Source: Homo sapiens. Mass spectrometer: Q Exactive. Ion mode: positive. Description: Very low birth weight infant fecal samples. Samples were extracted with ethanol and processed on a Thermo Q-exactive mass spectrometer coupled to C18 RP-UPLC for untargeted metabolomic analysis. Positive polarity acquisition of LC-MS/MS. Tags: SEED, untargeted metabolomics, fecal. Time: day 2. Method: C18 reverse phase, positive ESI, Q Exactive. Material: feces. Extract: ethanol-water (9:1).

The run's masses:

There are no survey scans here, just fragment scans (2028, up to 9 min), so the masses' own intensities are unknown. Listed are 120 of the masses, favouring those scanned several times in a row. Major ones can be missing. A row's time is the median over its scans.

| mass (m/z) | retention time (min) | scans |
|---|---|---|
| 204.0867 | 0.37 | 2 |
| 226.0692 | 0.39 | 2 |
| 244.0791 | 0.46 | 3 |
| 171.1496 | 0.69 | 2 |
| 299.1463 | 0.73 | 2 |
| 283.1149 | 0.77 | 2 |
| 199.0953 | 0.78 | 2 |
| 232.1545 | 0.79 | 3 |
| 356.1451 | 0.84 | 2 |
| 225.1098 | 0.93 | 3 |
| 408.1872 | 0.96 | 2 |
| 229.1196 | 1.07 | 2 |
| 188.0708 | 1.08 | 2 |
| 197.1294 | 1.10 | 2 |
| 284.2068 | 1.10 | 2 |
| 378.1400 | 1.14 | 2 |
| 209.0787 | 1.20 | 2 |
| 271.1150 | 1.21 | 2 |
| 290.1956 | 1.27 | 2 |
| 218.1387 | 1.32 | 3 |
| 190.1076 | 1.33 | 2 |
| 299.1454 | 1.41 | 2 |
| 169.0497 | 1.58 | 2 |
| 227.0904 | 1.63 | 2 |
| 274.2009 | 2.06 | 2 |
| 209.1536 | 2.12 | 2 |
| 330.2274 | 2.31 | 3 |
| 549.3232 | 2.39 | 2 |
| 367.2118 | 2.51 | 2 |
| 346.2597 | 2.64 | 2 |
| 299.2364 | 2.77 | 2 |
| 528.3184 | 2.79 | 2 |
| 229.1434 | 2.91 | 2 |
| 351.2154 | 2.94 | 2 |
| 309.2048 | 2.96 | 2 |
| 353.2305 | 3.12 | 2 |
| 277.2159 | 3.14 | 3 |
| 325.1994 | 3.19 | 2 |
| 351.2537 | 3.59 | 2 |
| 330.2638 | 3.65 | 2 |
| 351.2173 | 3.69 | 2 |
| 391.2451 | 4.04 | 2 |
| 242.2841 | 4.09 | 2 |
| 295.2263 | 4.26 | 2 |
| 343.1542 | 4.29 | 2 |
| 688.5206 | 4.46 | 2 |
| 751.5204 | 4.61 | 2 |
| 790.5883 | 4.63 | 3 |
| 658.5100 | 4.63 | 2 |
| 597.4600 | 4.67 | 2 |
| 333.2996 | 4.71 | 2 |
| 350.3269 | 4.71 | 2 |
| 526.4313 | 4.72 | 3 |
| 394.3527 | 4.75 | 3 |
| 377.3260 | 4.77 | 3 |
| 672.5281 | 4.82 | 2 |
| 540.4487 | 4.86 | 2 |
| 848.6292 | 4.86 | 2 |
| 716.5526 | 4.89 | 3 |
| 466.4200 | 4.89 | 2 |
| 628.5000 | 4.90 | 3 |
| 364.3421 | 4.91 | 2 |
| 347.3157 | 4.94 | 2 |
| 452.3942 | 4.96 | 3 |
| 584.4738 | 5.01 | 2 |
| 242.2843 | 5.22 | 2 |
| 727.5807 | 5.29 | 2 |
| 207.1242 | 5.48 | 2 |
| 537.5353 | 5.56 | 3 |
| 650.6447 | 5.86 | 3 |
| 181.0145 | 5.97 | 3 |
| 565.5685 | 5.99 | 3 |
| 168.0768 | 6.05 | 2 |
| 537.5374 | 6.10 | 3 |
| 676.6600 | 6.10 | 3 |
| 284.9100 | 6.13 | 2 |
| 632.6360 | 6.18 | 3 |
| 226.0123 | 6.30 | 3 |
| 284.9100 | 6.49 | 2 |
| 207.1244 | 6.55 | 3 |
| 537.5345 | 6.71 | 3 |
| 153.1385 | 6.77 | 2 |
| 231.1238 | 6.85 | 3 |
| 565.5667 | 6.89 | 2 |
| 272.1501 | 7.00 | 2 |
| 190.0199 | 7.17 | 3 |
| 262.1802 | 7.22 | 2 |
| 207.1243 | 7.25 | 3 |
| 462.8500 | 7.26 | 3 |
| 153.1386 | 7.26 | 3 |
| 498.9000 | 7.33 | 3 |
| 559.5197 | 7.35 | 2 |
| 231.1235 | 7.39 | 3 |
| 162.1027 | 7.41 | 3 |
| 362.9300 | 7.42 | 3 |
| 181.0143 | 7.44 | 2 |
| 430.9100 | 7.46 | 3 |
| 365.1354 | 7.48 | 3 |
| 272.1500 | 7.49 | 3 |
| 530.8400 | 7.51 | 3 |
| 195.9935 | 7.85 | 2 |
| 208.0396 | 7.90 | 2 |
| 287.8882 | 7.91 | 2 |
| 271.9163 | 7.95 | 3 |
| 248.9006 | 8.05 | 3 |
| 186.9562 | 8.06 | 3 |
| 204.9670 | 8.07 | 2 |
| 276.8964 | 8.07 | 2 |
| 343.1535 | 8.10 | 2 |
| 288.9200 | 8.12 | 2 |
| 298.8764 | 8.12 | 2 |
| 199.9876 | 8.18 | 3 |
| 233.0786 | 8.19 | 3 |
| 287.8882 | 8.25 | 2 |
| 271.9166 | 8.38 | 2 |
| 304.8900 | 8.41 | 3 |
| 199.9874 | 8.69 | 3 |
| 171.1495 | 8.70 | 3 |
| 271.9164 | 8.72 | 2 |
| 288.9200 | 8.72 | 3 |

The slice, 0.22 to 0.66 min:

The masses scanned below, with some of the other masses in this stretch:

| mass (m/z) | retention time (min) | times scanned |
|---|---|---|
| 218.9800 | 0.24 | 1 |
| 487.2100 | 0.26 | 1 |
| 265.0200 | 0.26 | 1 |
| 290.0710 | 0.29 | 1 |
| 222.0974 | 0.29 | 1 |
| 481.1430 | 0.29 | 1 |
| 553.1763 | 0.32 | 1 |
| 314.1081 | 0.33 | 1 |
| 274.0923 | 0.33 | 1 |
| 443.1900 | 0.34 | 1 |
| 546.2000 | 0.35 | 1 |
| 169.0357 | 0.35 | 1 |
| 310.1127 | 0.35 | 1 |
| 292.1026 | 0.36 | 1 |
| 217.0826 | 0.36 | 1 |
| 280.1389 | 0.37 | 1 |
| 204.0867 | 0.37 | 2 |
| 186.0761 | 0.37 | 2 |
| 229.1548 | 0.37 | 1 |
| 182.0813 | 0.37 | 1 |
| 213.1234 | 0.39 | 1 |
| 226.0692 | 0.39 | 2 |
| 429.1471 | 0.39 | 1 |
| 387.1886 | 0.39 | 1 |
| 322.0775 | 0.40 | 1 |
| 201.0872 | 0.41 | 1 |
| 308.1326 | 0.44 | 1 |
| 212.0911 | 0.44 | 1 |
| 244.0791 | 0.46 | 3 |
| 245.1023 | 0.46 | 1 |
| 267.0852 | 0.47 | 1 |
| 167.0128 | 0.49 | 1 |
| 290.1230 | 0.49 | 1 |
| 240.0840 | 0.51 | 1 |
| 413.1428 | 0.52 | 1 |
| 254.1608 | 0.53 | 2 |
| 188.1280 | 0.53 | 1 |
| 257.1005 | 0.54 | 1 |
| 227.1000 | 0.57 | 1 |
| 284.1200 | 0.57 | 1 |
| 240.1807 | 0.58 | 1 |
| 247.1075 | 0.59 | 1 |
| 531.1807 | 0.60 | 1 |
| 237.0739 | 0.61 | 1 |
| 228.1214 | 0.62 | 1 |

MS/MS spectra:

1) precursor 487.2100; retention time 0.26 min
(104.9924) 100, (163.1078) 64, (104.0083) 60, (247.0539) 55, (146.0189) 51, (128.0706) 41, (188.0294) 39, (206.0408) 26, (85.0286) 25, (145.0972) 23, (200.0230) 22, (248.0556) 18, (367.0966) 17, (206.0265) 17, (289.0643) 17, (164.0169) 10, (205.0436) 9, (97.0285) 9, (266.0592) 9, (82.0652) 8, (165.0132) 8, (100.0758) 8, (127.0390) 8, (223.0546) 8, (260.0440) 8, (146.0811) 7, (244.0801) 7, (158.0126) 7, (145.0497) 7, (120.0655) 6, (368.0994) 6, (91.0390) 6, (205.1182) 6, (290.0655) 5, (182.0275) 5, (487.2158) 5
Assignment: Ion formula probably C18H35N2O13+. This scan alone may not settle the call.
Peak formulas, by exact mass:
82.0652 = C5H8N+
85.0286 = C4H5O2+
91.0390 = C3H7O3+
97.0285 = C5H5O2+
100.0758 = C5H10NO+
120.0655 = C4H10NO3+
127.0390 = C6H7O3+
128.0706 = C6H10NO2+
145.0497 = C6H9O4+
145.0972 = C6H13N2O2+
146.0811 = C6H12NO3+
163.1078 = C6H15N2O3+
165.0132 = C3H5N2O6+
205.1182 = C8H17N2O4+
244.0801 = C10H14NO6+
487.2158 = C18H35N2O13+ precursor
Possible structures for C18H34N2O13 [M+H]+ (probability):
Glucosylgalactosyl hydroxylysine, NCC(CCC(N)C(=O)O)OC1OC(CO)C(O)C(O)C1OC1OC(CO)C(O)C(O)C1O, p=0.20
none of these, p=0.80

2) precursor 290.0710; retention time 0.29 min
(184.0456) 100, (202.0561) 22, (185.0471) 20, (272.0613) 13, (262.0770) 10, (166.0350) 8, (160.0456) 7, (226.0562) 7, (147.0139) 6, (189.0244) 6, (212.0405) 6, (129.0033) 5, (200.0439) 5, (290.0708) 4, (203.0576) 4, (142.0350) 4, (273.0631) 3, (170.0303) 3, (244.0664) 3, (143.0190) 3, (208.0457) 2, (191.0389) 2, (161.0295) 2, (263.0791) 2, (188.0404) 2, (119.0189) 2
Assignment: Mass differences fit H2O to 272.0613, CO to 262.0770. No formula scored well. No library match.

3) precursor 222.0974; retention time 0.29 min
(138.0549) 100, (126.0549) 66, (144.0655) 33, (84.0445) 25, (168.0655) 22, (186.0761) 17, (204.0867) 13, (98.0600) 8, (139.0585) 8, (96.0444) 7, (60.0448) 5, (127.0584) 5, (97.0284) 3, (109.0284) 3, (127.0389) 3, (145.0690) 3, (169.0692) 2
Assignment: C8H15NO6, seen as [M+H]+. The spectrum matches N-acetylglucosamine, N(C(C)=O)C1C(O)OC(CO)C(O)C1O (MSI level 2). Could also be N-Acetyl-D-Mannosamine (CC(O)=NC(C=O)C(O)C(O)C(O)CO). (Organic oxygen compounds / Organooxygen compounds).
Peak formulas, by exact mass:
60.0448 = C2H6NO+
84.0445 = C4H6NO+
96.0444 = C5H6NO+
97.0284 = C5H5O2+
98.0600 = C5H8NO+
109.0284 = C6H5O2+
126.0549 = C6H8NO2+
127.0389 = C6H7O3+
138.0549 = C7H8NO2+
144.0655 = C6H10NO3+ (loss of C2H6O3)
168.0655 = C8H10NO3+ (loss of 3 H2O)
186.0761 = C8H12NO4+ (loss of 2 H2O)
204.0867 = C8H14NO5+ (loss of H2O)

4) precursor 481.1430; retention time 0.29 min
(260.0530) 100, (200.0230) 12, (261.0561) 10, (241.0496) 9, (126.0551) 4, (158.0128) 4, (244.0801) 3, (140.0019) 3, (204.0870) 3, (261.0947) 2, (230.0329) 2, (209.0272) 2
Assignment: Appears at about the same time as scan 3, and the two masses fit one molecule, C8H15NO6, as [M+H]+ there and [2M+K]+ here. That would make the ion C16H30KN2O12+.
Peak formulas, by exact mass:
126.0551 = C6H8NO2+
241.0496 = C14H9O4+
260.0530 = C8H15KNO6+

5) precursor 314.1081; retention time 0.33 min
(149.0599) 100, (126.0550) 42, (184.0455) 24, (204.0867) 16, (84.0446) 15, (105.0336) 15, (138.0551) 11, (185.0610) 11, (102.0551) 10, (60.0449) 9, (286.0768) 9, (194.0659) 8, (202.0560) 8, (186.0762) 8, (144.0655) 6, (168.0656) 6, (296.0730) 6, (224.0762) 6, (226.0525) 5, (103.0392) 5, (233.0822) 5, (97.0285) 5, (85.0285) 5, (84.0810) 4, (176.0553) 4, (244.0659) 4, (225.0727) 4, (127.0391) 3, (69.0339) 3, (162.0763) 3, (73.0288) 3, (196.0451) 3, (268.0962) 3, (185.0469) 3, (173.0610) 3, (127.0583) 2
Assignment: Fragments with one fitting formula: 144.0655 C6H10NO3+, 103.0392 C4H7O3+, 102.0551 C4H8NO2+, 84.0446 C4H6NO+, 60.0449 C2H6NO+. Commonly read as 84.0446 (glutamate or glutamine fragment), though other structures fit. No formula scored well. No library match.

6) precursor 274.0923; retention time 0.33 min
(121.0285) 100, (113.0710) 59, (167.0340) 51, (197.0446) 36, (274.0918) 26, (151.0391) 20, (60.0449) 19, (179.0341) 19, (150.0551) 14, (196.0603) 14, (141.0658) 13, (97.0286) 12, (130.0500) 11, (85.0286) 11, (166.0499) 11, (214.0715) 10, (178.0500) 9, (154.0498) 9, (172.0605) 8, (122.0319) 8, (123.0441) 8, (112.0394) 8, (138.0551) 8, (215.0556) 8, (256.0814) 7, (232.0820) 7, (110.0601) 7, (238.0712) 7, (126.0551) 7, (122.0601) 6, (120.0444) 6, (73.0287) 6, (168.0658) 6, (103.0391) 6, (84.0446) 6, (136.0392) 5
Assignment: The ion is C11H16NO7+. Likely class: Organooxygen compounds.
Peak formulas, by exact mass:
60.0449 = C2H6NO+
73.0287 = C3H5O2+
84.0446 = C4H6NO+
85.0286 = C4H5O2+
97.0286 = C5H5O2+
103.0391 = C4H7O3+
110.0601 = C6H8NO+
112.0394 = C5H6NO2+
120.0444 = C7H6NO+
121.0285 = C7H5O2+
122.0601 = C7H8NO+
123.0441 = C7H7O2+
126.0551 = C6H8NO2+
130.0500 = C5H8NO3+
136.0392 = C7H6NO2+
138.0551 = C7H8NO2+
150.0551 = C8H8NO2+
151.0391 = C8H7O3+
154.0498 = C7H8NO3+
166.0499 = C8H8NO3+
167.0340 = C8H7O4+
168.0658 = C8H10NO3+
172.0605 = C7H10NO4+
178.0500 = C9H8NO3+
179.0341 = C9H7O4+
196.0603 = C9H10NO4+ (loss of C2H6O3)
197.0446 = C9H9O5+ (loss of C2H7NO2)
214.0715 = C9H12NO5+ (loss of C2H4O2)
215.0556 = C9H11O6+ (loss of C2H5NO)
232.0820 = C9H14NO6+ (loss of C2H2O)
238.0712 = C11H12NO5+ (loss of 2 H2O)
256.0814 = C11H14NO6+ (loss of H2O)
274.0918 = C11H16NO7+ precursor

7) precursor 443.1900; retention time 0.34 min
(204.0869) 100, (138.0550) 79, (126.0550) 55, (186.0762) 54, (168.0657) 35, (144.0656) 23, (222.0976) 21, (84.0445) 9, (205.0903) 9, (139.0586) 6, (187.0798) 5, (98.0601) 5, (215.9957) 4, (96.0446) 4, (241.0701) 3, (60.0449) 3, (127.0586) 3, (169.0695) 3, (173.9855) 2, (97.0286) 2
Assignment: Comes out with scan 3, and the two masses fit one molecule, C8H15NO6, as [M+H]+ there and [2M+H]+ here. That would make the ion C16H31N2O12+.
Peak formulas, by exact mass:
84.0445 = C4H6NO+
98.0601 = C5H8NO+
126.0550 = C6H8NO2+
138.0550 = C7H8NO2+
144.0656 = C6H10NO3+
168.0657 = C8H10NO3+
186.0762 = C8H12NO4+
204.0869 = C8H14NO5+
222.0976 = C8H16NO6+

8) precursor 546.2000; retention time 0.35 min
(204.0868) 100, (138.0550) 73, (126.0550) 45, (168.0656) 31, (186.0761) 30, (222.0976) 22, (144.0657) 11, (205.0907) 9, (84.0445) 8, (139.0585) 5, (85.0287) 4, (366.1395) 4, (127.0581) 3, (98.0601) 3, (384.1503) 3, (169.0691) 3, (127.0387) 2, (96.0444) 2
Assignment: [M+H]+ of C20H35NO16; a weak lead is beta-Galp-(1->4)-Glcp-(1->3)-GalpNAc, CC(=O)NC1C(O)OC(CO)C(O)C1OC1OC(CO)C(OC2OC(CO)C(O)C(O)C2O)C(O)C1O or something close to it. Likely class: Organooxygen compounds.
Peak formulas, by exact mass:
84.0445 = C4H6NO+
126.0550 = C6H8NO2+
138.0550 = C7H8NO2+
144.0657 = C6H10NO3+
168.0656 = C8H10NO3+
186.0761 = C8H12NO4+
204.0868 = C8H14NO5+
222.0976 = C8H16NO6+

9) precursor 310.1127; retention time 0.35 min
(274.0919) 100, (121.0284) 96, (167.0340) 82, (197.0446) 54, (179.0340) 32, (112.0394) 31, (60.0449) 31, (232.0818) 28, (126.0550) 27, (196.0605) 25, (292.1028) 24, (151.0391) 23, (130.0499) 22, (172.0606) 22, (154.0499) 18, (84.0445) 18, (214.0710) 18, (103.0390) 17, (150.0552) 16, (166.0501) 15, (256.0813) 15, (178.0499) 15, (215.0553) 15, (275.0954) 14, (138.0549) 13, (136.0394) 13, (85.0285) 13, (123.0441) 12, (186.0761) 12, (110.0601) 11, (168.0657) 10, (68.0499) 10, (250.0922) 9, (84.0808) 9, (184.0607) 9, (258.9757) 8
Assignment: Level 2: N-acetylneuraminate | C11H19NO9 | [M+H]+ | N(=C(C)O)C1C(O)CC(O)(C(=O)O)OC1C(O)C(O)CO Alternative with the same formula: Aceneuramic acid (CC(=O)NC(C(O)CC(=O)C(=O)O)C(O)C(O)C(O)CO). Compound class: Organic oxygen compounds / Organooxygen compounds.
Peak formulas, by exact mass:
60.0449 = C2H6NO+
68.0499 = C4H6N+
84.0445 = C4H6NO+
85.0285 = C4H5O2+
103.0390 = C4H7O3+
110.0601 = C6H8NO+
112.0394 = C5H6NO2+
121.0284 = C7H5O2+
123.0441 = C7H7O2+
126.0550 = C6H8NO2+
130.0499 = C5H8NO3+
136.0394 = C7H6NO2+
138.0549 = C7H8NO2+
150.0552 = C8H8NO2+
151.0391 = C8H7O3+
154.0499 = C7H8NO3+
166.0501 = C8H8NO3+
167.0340 = C8H7O4+
168.0657 = C8H10NO3+
172.0606 = C7H10NO4+
178.0499 = C9H8NO3+
179.0340 = C9H7O4+
184.0607 = C8H10NO4+
186.0761 = C8H12NO4+
196.0605 = C9H10NO4+
197.0446 = C9H9O5+
214.0710 = C9H12NO5+
215.0553 = C9H11O6+
232.0818 = C9H14NO6+ (loss of C2H6O3)
250.0922 = C9H16NO7+ (loss of C2H4O2)
256.0813 = C11H14NO6+ (loss of 3 H2O)
274.0919 = C11H16NO7+ (loss of 2 H2O)
292.1028 = C11H18NO8+ (loss of H2O)

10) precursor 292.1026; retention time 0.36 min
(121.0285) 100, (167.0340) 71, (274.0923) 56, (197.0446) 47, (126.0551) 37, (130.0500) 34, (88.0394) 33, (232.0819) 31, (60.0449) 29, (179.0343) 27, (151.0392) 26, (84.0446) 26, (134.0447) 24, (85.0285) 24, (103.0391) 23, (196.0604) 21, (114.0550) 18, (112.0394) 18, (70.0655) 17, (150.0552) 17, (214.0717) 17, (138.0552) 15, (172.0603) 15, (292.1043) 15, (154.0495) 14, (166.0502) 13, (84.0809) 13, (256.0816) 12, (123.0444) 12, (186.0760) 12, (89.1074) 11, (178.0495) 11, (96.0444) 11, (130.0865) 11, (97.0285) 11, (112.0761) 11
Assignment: Appears at about the same time as scan 9, and together they fit one molecule, C11H19NO9, as [M+H]+ there and [M+H-H2O]+ here. The ion is then C11H18NO8+.
Peak formulas, by exact mass:
60.0449 = C2H6NO+
70.0655 = C4H8N+
84.0446 = C4H6NO+
84.0809 = C5H10N+
85.0285 = C4H5O2+
88.0394 = C3H6NO2+
96.0444 = C5H6NO+
97.0285 = C5H5O2+
103.0391 = C4H7O3+
112.0394 = C5H6NO2+
112.0761 = C6H10NO+
114.0550 = C5H8NO2+
121.0285 = C7H5O2+
123.0444 = C7H7O2+
126.0551 = C6H8NO2+
130.0500 = C5H8NO3+
130.0865 = C6H12NO2+
134.0447 = C4H8NO4+
138.0552 = C7H8NO2+
150.0552 = C8H8NO2+
151.0392 = C8H7O3+
154.0495 = C7H8NO3+
166.0502 = C8H8NO3+
167.0340 = C8H7O4+
172.0603 = C7H10NO4+
178.0495 = C9H8NO3+
179.0343 = C9H7O4+
186.0760 = C8H12NO4+
196.0604 = C9H10NO4+
197.0446 = C9H9O5+
214.0717 = C9H12NO5+ (loss of C2H6O3)
232.0819 = C9H14NO6+ (loss of C2H4O2)
256.0816 = C11H14NO6+ (loss of 2 H2O)
274.0923 = C11H16NO7+ (loss of H2O)
292.1043 = C11H18NO8+ precursor

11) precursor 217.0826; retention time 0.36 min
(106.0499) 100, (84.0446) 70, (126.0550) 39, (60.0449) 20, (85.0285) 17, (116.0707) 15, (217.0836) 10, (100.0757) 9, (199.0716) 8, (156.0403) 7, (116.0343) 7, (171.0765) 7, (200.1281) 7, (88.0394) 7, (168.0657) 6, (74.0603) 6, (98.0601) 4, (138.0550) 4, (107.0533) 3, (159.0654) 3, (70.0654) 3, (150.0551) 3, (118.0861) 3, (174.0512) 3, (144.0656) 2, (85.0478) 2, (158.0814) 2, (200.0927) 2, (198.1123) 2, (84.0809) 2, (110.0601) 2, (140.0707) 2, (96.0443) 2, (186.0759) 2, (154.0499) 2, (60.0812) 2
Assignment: [M+H]+ of C8H12N2O5; a weak lead is O=C1CCC(C(=O)NC(CO)C(=O)O)N1 or something close to it. Likely class: Carboxylic acids and derivatives.
Peak formulas, by exact mass:
60.0449 = C2H6NO+
74.0603 = C3H8NO+
84.0446 = C4H6NO+
85.0285 = C4H5O2+
88.0394 = C3H6NO2+
98.0601 = C5H8NO+
100.0757 = C5H10NO+
106.0499 = C3H8NO3+
116.0343 = C4H6NO3+
116.0707 = C5H10NO2+
126.0550 = C6H8NO2+ (loss of C2H5NO3)
171.0765 = C7H11N2O3+ (loss of CH2O2)
199.0716 = C8H11N2O4+ (loss of H2O)
217.0836 = C8H13N2O5+ precursor

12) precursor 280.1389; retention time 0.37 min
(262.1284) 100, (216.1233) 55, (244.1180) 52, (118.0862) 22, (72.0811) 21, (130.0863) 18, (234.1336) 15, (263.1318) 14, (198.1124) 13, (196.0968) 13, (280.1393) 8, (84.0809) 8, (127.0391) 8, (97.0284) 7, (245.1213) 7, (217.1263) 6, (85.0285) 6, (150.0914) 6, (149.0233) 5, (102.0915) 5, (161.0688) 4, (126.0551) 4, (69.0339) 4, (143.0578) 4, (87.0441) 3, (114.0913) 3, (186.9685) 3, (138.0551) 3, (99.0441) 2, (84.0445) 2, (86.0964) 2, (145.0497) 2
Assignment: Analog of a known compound (CC(C)CC(NC(C=O)C(O)C(O)C(O)CO)C(=O)O); mass difference -14.0157, -CH2. Formula C11H21NO7, [M+H]+. Treat the relationship as a lead only.
Peak formulas, by exact mass:
72.0811 = C4H10N+
84.0445 = C4H6NO+
85.0285 = C4H5O2+
86.0964 = C5H12N+
97.0284 = C5H5O2+
99.0441 = C5H7O2+
114.0913 = C6H12NO+
118.0862 = C5H12NO2+
127.0391 = C6H7O3+
150.0914 = C9H12NO+
196.0968 = C10H14NO3+
198.1124 = C10H16NO3+
216.1233 = C10H18NO4+ (loss of CH2O2 + H2O)
234.1336 = C10H20NO5+ (loss of CH2O2)
244.1180 = C11H18NO5+ (loss of 2 H2O)
262.1284 = C11H20NO6+ (loss of H2O)
280.1393 = C11H22NO7+ precursor

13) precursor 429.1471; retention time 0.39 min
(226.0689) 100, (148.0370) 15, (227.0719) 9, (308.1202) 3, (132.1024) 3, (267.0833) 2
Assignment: Mass differences fit C8H13NO5 to 226.0689. Ranked ion formulas (unconfirmed): C16H26N2NaO10+, score 0.09. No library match.

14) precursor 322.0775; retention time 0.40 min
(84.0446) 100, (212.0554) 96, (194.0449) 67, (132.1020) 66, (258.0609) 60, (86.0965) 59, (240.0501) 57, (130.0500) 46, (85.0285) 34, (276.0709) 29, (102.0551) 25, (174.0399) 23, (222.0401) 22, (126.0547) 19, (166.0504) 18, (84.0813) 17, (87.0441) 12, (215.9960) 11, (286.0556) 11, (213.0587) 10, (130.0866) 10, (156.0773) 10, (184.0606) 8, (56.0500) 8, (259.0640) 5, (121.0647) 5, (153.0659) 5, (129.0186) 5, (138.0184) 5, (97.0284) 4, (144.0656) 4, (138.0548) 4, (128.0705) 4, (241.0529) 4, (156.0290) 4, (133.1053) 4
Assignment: Likely formula C11H15NO10 ([M+H]+, ion C11H16NO10+). Likely class: Carboxylic acids and derivatives.
Peak formulas, by exact mass:
56.0500 = C3H6N+
84.0446 = C4H6NO+
84.0813 = C5H10N+
85.0285 = C4H5O2+
86.0965 = C5H12N+
87.0441 = C4H7O2+
97.0284 = C5H5O2+
102.0551 = C4H8NO2+
121.0647 = C8H9O+
126.0547 = C6H8NO2+
128.0705 = C6H10NO2+
129.0186 = C5H5O4+
130.0500 = C5H8NO3+
130.0866 = C6H12NO2+
138.0184 = C6H4NO3+
138.0548 = C7H8NO2+
144.0656 = C6H10NO3+
166.0504 = C8H8NO3+
174.0399 = C6H8NO5+
184.0606 = C8H10NO4+
194.0449 = C9H8NO4+
212.0554 = C9H10NO5+
222.0401 = C10H8NO5+
240.0501 = C10H10NO6+
258.0609 = C10H12NO7+ (loss of CH2O2 + H2O)
276.0709 = C10H14NO8+ (loss of CH2O2)
286.0556 = C11H12NO8+ (loss of 2 H2O)
Possible structures for C11H15NO10 [M+H]+ (probability):
O=C(O)CCC(NC(=O)CC(O)(CC(=O)O)C(=O)O)C(=O)O, p=0.37
O=C(O)CCC(NC(=O)C(O)(CC(=O)O)CC(=O)O)C(=O)O, p=0.11
NC(CCC(=O)O)C(=O)OC(CC(=O)O)(CC(=O)O)C(=O)O, p=0.06
none of these, p=0.46

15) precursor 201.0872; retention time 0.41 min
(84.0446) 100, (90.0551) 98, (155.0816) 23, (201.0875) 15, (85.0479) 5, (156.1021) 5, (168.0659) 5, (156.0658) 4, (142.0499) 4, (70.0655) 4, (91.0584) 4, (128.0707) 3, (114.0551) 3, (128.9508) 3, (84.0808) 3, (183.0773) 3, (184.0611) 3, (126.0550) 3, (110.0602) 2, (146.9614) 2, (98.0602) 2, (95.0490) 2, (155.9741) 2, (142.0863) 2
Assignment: The ion is C8H13N2O4+. Likely class: Carboxylic acids and derivatives.
Peak formulas, by exact mass:
84.0446 = C4H6NO+
90.0551 = C3H8NO2+
142.0499 = C6H8NO3+ (loss of C2H5NO)
155.0816 = C7H11N2O2+ (loss of CH2O2)
156.0658 = C7H10NO3+ (loss of CH3NO)
201.0875 = C8H13N2O4+ precursor

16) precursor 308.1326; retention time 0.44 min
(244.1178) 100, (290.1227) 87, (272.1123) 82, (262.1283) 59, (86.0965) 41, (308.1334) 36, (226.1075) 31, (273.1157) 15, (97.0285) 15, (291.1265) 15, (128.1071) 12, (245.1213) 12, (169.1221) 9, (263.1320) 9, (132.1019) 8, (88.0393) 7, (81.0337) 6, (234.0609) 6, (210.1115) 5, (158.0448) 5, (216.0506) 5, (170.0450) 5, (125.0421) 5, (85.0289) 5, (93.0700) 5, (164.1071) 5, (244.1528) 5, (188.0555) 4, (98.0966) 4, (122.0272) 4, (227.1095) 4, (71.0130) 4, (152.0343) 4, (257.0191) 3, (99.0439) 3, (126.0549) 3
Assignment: Likely formula C12H21NO8 ([M+H]+, ion C12H22NO8+).
Peak formulas, by exact mass:
81.0337 = C5H5O+
85.0289 = C4H5O2+
86.0965 = C5H12N+
88.0393 = C3H6NO2+
93.0700 = C7H9+
97.0285 = C5H5O2+
98.0966 = C6H12N+
128.1071 = C7H14NO+
132.1019 = C6H14NO2+
158.0448 = C6H8NO4+
164.1071 = C10H14NO+
169.1221 = C10H17O2+
188.0555 = C7H10NO5+
210.1115 = C11H16NO3+
226.1075 = C11H16NO4+
234.0609 = C8H12NO7+ (loss of C4H10O)
244.1178 = C11H18NO5+ (loss of CH2O2 + H2O)
262.1283 = C11H20NO6+ (loss of CH2O2)
272.1123 = C12H18NO6+ (loss of 2 H2O)
290.1227 = C12H20NO7+ (loss of H2O)
308.1334 = C12H22NO8+ precursor

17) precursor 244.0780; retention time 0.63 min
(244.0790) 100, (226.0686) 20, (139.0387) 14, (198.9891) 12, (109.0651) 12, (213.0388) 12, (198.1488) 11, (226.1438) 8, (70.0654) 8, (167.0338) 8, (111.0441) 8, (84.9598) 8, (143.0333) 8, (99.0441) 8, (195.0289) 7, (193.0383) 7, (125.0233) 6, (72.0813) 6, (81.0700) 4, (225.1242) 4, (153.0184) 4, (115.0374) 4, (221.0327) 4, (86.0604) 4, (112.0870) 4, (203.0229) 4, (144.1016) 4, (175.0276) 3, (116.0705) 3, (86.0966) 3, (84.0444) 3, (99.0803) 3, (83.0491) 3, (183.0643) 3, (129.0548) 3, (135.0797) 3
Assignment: Mass differences fit H2O to 226.0686. Fragments with one fitting formula: 116.0705 C5H10NO2+, 86.0966 C5H12N+, 86.0604 C4H8NO+, 84.0444 C4H6NO+, 72.0813 C4H10N+, 70.0654 C4H8N+. Commonly read as 86.0966 (leucine or isoleucine immonium), 84.0444 (glutamate or glutamine fragment), 70.0654 (proline immonium), though other structures fit. No formula scored well. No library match.

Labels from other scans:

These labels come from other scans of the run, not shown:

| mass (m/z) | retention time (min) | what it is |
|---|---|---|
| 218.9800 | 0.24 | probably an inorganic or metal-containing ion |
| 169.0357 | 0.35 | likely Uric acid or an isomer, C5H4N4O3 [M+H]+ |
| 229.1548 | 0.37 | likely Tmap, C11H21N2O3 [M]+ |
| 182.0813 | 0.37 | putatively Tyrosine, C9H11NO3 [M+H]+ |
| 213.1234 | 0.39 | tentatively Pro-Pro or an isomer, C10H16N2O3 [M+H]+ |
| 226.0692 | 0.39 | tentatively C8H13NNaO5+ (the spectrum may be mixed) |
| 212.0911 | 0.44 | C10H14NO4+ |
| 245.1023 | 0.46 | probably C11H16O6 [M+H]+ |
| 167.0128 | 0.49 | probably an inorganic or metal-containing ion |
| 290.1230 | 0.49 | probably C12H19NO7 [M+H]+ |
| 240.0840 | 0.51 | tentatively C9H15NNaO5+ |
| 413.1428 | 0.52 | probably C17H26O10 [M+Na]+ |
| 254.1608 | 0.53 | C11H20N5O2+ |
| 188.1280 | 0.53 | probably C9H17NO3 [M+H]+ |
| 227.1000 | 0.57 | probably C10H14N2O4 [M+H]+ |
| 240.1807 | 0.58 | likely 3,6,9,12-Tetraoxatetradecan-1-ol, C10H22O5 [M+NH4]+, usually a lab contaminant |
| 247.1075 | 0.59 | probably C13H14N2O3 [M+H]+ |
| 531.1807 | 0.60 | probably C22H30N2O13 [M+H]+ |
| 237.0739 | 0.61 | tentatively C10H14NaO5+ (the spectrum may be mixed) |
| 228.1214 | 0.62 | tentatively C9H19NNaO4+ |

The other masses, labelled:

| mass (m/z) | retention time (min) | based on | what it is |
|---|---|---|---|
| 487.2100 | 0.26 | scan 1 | tentatively C18H35N2O13+ |
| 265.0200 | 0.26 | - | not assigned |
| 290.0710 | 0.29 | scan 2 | not assigned |
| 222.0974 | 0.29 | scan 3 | putatively N-acetylglucosamine or an isomer, C8H15NO6 [M+H]+ |
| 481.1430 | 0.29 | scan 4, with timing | probably [2M+K]+ of the molecule that gives 222.0974 (putatively N-acetylglucosamine or an isomer) |
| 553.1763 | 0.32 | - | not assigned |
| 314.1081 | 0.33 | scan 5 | not assigned |
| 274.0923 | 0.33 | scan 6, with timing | probably [M+H-2H2O]+ of the molecule that gives 310.1127 (putatively N-acetylneuraminate or an isomer) |
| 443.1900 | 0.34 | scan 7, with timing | probably [2M+H]+ of the molecule that gives 222.0974 (putatively N-acetylglucosamine or an isomer) |
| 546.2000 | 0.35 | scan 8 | tentatively beta-Galp-(1->4)-Glcp-(1->3)-GalpNAc or an isomer, C20H35NO16 [M+H]+ |
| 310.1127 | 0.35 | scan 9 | putatively N-acetylneuraminate or an isomer, C11H19NO9 [M+H]+ |
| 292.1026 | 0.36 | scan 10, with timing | probably [M+H-H2O]+ of the molecule that gives 310.1127 (putatively N-acetylneuraminate or an isomer) |
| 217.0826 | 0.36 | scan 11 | tentatively O=C1CCC(C(=O)NC(CO)C(=O)O)N1 or an isomer, C8H12N2O5 [M+H]+ |
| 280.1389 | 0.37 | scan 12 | probably C11H21NO7 [M+H]+ |
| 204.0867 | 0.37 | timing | probably [M+H-H2O]+ of the molecule that gives 222.0974 (putatively N-acetylglucosamine or an isomer) |
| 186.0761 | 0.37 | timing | probably [M+H-2H2O]+ of the molecule that gives 222.0974 (putatively N-acetylglucosamine or an isomer) |
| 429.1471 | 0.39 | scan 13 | not assigned |
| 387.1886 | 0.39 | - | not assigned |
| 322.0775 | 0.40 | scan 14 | probably C11H15NO10 [M+H]+ |
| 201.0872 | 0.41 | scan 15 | C8H13N2O4+ |
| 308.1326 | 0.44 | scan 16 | probably C12H21NO8 [M+H]+ |
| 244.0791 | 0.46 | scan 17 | not assigned |
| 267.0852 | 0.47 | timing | probably [M+Na]+ of the molecule that gives 245.1023 (C11H16O6) |
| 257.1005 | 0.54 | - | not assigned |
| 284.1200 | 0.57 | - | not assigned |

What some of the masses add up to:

- At 0.29 min, 5 masses probably come from one molecule, putatively N-acetylglucosamine or an isomer (C8H15NO6): 222.0974 [M+H]+, 204.0867 [M+H-H2O]+, 186.0761 [M+H-2H2O]+, 443.1900 [2M+H]+ and 481.1430 [2M+K]+.
- At 0.35 min, 3 masses probably come from one molecule, putatively N-acetylneuraminate or an isomer (C11H19NO9): 310.1127 [M+H]+, 292.1026 [M+H-H2O]+ and 274.0923 [M+H-2H2O]+.
- At 0.46 min, 2 masses probably come from one molecule, C11H16O6: 245.1023 [M+H]+ and 267.0852 [M+Na]+.